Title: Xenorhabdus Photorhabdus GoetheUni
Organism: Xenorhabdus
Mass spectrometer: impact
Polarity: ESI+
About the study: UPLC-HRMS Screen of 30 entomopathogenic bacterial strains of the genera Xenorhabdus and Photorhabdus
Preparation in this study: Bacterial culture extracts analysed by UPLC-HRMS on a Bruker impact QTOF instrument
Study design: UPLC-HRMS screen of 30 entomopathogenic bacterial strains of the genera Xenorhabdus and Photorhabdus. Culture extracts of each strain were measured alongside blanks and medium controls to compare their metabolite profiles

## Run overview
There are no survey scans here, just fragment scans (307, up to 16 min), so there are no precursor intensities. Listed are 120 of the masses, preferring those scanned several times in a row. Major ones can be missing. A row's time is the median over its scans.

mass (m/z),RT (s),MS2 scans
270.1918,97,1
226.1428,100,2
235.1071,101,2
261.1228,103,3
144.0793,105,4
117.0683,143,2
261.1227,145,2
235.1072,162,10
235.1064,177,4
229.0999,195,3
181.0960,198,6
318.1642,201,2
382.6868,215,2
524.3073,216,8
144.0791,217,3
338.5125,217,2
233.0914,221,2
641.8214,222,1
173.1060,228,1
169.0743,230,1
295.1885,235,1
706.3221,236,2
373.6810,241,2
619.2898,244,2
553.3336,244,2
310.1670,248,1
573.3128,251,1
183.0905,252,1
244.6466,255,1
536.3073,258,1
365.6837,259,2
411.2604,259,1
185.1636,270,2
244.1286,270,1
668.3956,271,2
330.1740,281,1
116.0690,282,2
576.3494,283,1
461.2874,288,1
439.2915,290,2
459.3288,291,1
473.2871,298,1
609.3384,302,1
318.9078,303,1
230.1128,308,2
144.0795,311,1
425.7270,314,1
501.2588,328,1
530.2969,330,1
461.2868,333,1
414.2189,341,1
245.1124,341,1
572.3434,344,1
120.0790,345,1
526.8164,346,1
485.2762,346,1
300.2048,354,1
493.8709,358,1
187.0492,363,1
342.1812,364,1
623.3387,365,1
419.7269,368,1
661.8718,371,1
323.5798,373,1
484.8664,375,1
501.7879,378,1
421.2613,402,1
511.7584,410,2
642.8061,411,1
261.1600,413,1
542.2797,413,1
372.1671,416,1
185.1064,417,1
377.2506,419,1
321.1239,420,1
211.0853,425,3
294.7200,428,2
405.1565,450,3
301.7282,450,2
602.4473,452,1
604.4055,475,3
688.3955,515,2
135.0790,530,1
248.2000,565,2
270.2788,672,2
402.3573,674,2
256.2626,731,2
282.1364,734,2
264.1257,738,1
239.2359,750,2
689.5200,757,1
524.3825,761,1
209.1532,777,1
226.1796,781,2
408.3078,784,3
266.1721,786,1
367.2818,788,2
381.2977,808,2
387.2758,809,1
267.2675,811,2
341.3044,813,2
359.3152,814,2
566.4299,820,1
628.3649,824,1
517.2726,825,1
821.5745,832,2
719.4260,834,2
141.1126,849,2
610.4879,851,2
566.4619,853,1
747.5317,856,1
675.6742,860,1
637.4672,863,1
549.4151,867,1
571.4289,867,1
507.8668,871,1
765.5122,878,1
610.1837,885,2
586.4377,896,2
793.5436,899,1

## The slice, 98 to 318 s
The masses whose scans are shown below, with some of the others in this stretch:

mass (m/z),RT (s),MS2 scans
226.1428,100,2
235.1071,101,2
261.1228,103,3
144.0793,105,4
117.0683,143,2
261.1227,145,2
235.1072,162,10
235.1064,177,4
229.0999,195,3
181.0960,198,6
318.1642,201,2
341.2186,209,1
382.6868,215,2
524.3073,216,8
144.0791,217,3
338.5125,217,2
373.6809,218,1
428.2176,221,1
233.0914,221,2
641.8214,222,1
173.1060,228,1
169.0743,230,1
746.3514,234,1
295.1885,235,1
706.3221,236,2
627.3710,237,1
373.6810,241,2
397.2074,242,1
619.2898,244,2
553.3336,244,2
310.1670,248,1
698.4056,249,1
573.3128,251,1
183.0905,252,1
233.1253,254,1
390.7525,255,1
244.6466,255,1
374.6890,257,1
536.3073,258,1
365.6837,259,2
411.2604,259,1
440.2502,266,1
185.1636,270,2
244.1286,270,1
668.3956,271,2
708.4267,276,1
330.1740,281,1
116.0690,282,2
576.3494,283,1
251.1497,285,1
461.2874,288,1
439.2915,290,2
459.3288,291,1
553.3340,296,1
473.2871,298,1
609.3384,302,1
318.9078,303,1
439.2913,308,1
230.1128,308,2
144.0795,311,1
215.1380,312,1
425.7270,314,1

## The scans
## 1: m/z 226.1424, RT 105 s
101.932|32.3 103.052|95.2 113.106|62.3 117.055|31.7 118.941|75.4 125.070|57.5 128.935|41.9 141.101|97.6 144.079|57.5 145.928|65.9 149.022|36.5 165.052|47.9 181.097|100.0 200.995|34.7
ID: Best ion formula, uncertain: C12H20NO3+. Some main peaks are unassigned, so the spectrum may be mixed.

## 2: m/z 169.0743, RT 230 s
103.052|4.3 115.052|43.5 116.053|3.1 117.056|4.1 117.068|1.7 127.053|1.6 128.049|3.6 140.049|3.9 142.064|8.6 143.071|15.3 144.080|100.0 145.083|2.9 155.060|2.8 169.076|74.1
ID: Best ion formula, uncertain: C11H9N2+.

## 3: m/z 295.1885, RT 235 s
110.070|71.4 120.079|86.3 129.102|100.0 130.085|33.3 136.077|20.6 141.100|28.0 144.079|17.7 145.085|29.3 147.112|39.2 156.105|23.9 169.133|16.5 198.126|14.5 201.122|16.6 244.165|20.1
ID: No annotation.

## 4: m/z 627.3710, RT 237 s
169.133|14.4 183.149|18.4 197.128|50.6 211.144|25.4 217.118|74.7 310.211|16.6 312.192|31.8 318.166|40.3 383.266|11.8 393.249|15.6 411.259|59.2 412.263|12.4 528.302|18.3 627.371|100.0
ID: Tentatively CCC(C)C(NC(=O)C1CCCN1C(=O)C(N)C(C)C)C(=O)NC(C(=O)N1CCCC1C(=O)NC(C(=O)O)C(C)O)C(C)O or a related isomer (C29H50N6O9, [M+H]+). Likely class: Polypeptides.
Annotated peaks:
169.133 C9H17N2O+
183.149 C10H19N2O+
197.128 C10H17N2O2+
211.144 C11H19N2O2+
528.302 C24H42N5O8+ (loss of C5H9NO)
627.371 precursor
Structure candidates for C29H50N6O9 [M+H]+, most likely first:
CCC(C)C(NC(=O)C1CCCN1C(=O)C(N)C(C)C)C(=O)NC(C(=O)N1CCCC1C(=O)NC(C(=O)O)C(C)O)C(C)O: 38%
CC(C)CC(NC(=O)C1CCCN1C(=O)C(N)C(C)C)C(=O)NC(C(=O)N1CCCC1C(=O)NC(C(=O)O)C(C)O)C(C)O (in silico): 4%
not listed: 58%

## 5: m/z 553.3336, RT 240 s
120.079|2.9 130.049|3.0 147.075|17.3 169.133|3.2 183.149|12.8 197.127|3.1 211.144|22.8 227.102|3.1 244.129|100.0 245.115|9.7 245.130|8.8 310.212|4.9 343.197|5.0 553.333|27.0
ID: Tentatively CC(C)CC(N)C(=O)N1CCCC1C(=O)NC(C(=O)N1CCCC1C(=O)NC(CCC(N)=O)C(=O)O)C(C)C or a related isomer (C26H44N6O7, [M+H]+).
Annotated peaks:
147.075 C5H11N2O3+
183.149 C10H19N2O+
211.144 C11H19N2O2+
553.333 precursor

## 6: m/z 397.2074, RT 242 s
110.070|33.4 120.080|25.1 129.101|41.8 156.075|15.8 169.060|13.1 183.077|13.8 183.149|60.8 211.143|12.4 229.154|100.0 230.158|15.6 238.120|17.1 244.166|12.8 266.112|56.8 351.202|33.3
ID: C18H29N4O6+; most likely C18H28N4O6 as [M+H]+. No structure assigned.
Annotated peaks:
110.070 C5H8N3+
120.080 C8H10N+
129.101 C6H13N2O+
156.075 C6H10N3O2+
169.060 C7H9N2O3+
183.149 C10H19N2O+
211.143 C11H19N2O2+
229.154 C11H21N2O3+
238.120 C16H16NO+
351.202 C17H27N4O4+ (loss of CH2O2)

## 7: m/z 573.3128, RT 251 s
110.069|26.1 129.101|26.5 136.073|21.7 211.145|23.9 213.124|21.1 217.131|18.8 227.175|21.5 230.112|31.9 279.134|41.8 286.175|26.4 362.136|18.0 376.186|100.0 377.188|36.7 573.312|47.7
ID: C27H41N8O6+; most likely C27H40N8O6 as [M+H]+. No structure assigned. This scan alone may not settle the call.
Annotated peaks:
110.069 C5H8N3+
129.101 C6H13N2O+
211.145 C16H19+
217.131 C13H17N2O+
573.312 precursor

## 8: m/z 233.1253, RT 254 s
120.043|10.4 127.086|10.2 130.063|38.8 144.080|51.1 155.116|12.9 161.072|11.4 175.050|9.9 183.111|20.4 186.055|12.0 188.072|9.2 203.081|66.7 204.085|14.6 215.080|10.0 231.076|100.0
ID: Best ion formula, uncertain: C11H18N2NaO2+. Another ion of the same compound would help confirm this.

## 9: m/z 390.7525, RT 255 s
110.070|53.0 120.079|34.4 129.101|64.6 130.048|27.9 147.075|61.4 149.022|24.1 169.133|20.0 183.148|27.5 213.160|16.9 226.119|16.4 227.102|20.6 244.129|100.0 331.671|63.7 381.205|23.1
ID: No annotation.

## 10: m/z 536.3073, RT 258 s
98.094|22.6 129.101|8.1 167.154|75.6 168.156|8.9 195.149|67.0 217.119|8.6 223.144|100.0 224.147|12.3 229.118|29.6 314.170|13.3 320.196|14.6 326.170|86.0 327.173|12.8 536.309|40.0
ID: Best ion formula, uncertain: C26H42N5O7+.
Annotated peaks:
98.094 C6H12N+
129.101 C6H13N2O+
167.154 C10H19N2+
195.149 C11H19N2O+
217.119 C14H17O2+
320.196 C17H26N3O3+
536.309 precursor

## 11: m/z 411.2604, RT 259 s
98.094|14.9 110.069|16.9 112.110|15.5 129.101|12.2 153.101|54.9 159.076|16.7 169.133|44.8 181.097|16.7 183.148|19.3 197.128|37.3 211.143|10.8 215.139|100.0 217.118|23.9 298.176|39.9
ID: C20H35N4O5+; most likely C20H34N4O5 as [M+H]+. No structure assigned.
Annotated peaks:
98.094 C6H12N+
110.069 C5H8N3+
112.110 C7H14N+
129.101 C6H13N2O+
153.101 C8H13N2O+
159.076 C6H11N2O3+
169.133 C9H17N2O+
181.097 C9H13N2O2+
183.148 C10H19N2O+
197.128 C10H17N2O2+
211.143 C11H19N2O2+

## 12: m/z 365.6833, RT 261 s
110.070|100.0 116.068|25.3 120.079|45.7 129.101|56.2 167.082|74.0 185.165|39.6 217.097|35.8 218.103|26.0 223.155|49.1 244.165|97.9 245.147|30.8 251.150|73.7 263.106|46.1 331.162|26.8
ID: Fragments with one fitting formula: 116.068 C5H10NO2+.

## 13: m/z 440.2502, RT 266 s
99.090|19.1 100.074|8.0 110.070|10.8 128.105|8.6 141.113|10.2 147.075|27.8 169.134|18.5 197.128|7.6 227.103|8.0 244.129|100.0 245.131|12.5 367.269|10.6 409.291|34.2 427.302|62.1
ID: Best ion formula, uncertain: C20H34N5O6+.
Annotated peaks:
99.090 C5H11N2+
100.074 C5H10NO+
110.070 C5H8N3+
128.105 C7H14NO+
141.113 C6H13N4+
147.075 C5H11N2O3+
169.134 C9H17N2O+
197.128 C10H17N2O2+
Structure candidates for C20H33N5O6 [M+H]+, most likely first:
CC(C)C(NC(=O)C1CCCN1)C(=O)N1CCCC1C(=O)NC(CCC(N)=O)C(=O)O (in silico): 19%
not listed: 81%

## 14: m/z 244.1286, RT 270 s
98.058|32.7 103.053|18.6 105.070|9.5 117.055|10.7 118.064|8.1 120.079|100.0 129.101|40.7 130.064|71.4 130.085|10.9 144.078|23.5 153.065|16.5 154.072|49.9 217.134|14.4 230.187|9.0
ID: Tentative formulas, best first: C10H18N3O4+ 0.52. The first would be C10H17N3O4 as [M+H]+. If C10H18N3O4+: fragments: 153.065 C7H9N2O2+, 130.085 C6H12NO2+, 130.064 C9H8N+, 129.101 C6H13N2O+, 120.079 C8H10N+, 118.064 C8H8N+, 117.055 C5H9O3+, 105.070 C8H9+, 103.053 C8H7+, 98.058 C5H8NO+. Mass differences fit C3H9NO2 to 153.065.

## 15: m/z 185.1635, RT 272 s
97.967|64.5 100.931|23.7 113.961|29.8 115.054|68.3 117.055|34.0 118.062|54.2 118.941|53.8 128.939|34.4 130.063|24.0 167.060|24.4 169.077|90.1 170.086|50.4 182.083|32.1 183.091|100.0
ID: Best ion formula, uncertain: C10H21N2O+. This scan alone may not settle the call. Some main peaks are unassigned, so the spectrum may be mixed.

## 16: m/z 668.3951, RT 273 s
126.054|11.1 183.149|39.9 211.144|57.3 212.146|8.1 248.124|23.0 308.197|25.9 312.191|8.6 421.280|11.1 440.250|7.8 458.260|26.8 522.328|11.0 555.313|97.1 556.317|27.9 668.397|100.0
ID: Tentatively CCC(C)C(N)C(=O)N1CCCC1C(=O)N1CCCC1C(=O)NC(CC(C)C)C(=O)NC(C(=O)NC(CCC(N)=O)C(=O)O)C(C)O or a related isomer (C31H53N7O9, [M+H]+). Likely class: Polypeptides.
Annotated peaks:
126.054 C6H8NO2+
183.149 C10H19N2O+
440.250 C20H34N5O6+
668.397 precursor
Structure candidates for C31H53N7O9 [M+H]+, most likely first:
CCC(C)C(N)C(=O)N1CCCC1C(=O)N1CCCC1C(=O)NC(CC(C)C)C(=O)NC(C(=O)NC(CCC(N)=O)C(=O)O)C(C)O: 37%
CCC(C)C(N)C(=O)N1CCCC1C(=O)N1CCCC1C(=O)NC(C(=O)NC(C(=O)NC(CCC(N)=O)C(=O)O)C(C)O)C(C)CC (in silico): 3%
not listed: 60%

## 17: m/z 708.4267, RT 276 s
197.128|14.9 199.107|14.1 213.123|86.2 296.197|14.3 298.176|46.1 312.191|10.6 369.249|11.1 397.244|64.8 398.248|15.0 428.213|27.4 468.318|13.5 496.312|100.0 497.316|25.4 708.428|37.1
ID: Likely CC(C)C(NC(=O)C(NC(=O)C1CCCN1C(=O)C(N)C(C)O)C(C)C)C(=O)NC(C(=O)N1CCCC1C(=O)N1CCCC1C(=O)O)C(C)C or a close isomer (C34H57N7O9, [M+H]+). Likely class: Polypeptides.
Annotated peaks:
199.107 C9H15N2O3+
213.123 C10H17N2O3+
708.428 precursor

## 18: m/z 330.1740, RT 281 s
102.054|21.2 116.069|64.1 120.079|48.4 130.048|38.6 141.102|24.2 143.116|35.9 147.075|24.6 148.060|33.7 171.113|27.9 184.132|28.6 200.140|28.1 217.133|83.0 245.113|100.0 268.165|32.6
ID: Fragments with one fitting formula: 116.069 C5H10NO2+, 102.054 C4H8NO2+.

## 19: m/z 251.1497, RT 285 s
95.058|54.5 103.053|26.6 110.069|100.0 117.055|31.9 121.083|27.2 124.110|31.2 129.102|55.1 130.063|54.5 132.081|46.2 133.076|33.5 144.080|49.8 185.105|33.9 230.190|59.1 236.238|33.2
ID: Unassigned.

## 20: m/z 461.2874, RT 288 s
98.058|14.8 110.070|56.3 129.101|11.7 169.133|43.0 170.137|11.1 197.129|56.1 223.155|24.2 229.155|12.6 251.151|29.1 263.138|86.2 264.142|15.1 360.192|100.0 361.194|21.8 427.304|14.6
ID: No confident match or formula.

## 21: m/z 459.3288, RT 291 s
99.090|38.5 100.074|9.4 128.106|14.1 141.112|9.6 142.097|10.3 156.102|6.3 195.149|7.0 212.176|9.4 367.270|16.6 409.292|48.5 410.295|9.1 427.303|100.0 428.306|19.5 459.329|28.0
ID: Mass differences fit CH4O to 427.303. Fragments with one fitting formula: 156.102 C8H14NO2+, 99.090 C5H11N2+.

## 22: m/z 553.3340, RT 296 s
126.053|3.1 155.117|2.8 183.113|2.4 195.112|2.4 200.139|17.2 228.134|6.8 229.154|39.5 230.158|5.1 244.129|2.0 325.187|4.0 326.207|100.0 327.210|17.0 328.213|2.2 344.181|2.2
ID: Tentatively CCC(C)C(NC(=O)C(N)CC(N)=O)C(=O)N1CCCC1C(=O)N1CCCC1C(=O)NC(CC(C)C)C(=O)O or a related isomer (C26H44N6O7, [M+H]+). This scan alone may not settle the call.
Structure candidates for C26H44N6O7 [M+H]+, most likely first:
CCC(C)C(NC(=O)C(N)CC(N)=O)C(=O)N1CCCC1C(=O)N1CCCC1C(=O)NC(CC(C)C)C(=O)O: 28%
CCC(C)C(NC(=O)C1CCCN1C(=O)C1CCCN1C(=O)C(NC(=O)C(N)CC(N)=O)C(C)CC)C(=O)O (in silico): 8%
not listed: 64%

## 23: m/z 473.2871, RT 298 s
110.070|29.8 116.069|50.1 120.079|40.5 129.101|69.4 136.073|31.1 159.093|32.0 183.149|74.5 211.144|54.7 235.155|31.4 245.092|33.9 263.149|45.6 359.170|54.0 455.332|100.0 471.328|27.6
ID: Fragments with one fitting formula: 116.069 C5H10NO2+.

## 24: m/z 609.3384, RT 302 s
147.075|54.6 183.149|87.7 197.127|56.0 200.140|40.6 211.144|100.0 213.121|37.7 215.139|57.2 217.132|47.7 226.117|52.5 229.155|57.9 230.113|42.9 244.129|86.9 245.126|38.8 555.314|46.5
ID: Unassigned.

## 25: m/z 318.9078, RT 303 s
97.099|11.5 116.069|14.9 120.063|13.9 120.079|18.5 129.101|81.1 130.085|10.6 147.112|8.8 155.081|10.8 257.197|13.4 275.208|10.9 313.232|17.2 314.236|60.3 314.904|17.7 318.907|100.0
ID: Fragments with one fitting formula: 116.069 C5H10NO2+, 97.099 C7H13+.

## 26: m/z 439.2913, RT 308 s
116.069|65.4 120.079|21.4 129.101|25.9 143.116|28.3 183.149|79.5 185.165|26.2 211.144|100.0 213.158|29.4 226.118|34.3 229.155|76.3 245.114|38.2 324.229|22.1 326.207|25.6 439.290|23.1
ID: C22H39N4O5+; most likely C22H38N4O5 as [M+H]+. No structure assigned. Likely class: Polypeptides. This scan alone may not settle the call.
Annotated peaks:
116.069 C5H10NO2+
120.079 C8H10N+
129.101 C6H13N2O+
143.116 C7H15N2O+
183.149 C10H19N2O+
185.165 C10H21N2O+
213.158 C11H21N2O2+
226.118 C10H16N3O3+
439.290 precursor

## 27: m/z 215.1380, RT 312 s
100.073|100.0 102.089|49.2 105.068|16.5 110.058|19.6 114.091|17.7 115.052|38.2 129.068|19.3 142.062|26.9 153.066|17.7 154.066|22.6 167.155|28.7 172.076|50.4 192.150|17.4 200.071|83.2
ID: Unknown.

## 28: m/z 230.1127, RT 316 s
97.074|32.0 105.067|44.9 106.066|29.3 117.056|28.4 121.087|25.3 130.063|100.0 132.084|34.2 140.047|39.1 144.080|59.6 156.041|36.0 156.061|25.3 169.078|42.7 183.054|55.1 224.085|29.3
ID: Not annotated.

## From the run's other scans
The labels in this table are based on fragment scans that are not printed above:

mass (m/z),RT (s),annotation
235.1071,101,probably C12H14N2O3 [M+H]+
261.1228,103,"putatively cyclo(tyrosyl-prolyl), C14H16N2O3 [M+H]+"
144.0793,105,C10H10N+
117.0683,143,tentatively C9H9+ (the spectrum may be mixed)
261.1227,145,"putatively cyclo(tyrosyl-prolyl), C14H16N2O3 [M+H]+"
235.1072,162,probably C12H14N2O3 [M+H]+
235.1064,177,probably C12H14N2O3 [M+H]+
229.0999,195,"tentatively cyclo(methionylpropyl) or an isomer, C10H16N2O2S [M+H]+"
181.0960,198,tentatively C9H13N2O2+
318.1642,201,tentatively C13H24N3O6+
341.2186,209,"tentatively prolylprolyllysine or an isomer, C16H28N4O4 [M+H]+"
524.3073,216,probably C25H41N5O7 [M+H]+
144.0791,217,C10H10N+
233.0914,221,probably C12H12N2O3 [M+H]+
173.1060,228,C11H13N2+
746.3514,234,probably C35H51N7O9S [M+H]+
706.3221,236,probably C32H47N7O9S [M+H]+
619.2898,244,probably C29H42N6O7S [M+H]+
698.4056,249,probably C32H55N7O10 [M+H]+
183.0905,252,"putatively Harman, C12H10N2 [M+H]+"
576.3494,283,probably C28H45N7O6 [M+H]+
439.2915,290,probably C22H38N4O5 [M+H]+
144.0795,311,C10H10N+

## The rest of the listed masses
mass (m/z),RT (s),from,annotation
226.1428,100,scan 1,tentatively C12H20NO3+ (the spectrum may be mixed)
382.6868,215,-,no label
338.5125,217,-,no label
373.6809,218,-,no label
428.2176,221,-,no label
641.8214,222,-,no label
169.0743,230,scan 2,tentatively C11H9N2+
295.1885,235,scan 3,no label
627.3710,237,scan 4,"tentatively CCC(C)C(NC(=O)C1CCCN1C(=O)C(N)C(C)C)C(=O)NC(C(=O)N1CCCC1C(=O)NC(C(=O)O)C(C)O)C(C)O or an isomer, C29H50N6O9 [M+H]+"
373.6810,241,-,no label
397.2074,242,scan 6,probably C18H28N4O6 [M+H]+
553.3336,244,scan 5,"tentatively CC(C)CC(N)C(=O)N1CCCC1C(=O)NC(C(=O)N1CCCC1C(=O)NC(CCC(N)=O)C(=O)O)C(C)C or an isomer, C26H44N6O7 [M+H]+"
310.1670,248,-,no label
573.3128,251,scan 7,probably C27H40N8O6 [M+H]+
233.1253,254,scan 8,tentatively C11H18N2NaO2+
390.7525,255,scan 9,no label
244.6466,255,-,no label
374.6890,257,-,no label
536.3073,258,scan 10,tentatively C26H42N5O7+
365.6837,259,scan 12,no label
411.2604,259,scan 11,probably C20H34N4O5 [M+H]+
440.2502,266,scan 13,tentatively C20H34N5O6+
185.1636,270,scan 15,tentatively C10H21N2O+ (the spectrum may be mixed)
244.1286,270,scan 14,no label
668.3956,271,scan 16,"tentatively CCC(C)C(N)C(=O)N1CCCC1C(=O)N1CCCC1C(=O)NC(CC(C)C)C(=O)NC(C(=O)NC(CCC(N)=O)C(=O)O)C(C)O or an isomer, C31H53N7O9 [M+H]+"
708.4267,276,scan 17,"likely CC(C)C(NC(=O)C(NC(=O)C1CCCN1C(=O)C(N)C(C)O)C(C)C)C(=O)NC(C(=O)N1CCCC1C(=O)N1CCCC1C(=O)O)C(C)C or an isomer, C34H57N7O9 [M+H]+"
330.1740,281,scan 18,no label
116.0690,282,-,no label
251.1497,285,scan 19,no label
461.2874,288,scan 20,no label
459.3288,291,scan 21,no label
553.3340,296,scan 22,"tentatively CCC(C)C(NC(=O)C(N)CC(N)=O)C(=O)N1CCCC1C(=O)N1CCCC1C(=O)NC(CC(C)C)C(=O)O or an isomer, C26H44N6O7 [M+H]+"
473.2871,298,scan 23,no label
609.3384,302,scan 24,no label
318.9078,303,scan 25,no label
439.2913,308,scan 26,probably C22H38N4O5 [M+H]+
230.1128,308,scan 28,no label
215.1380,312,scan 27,no label
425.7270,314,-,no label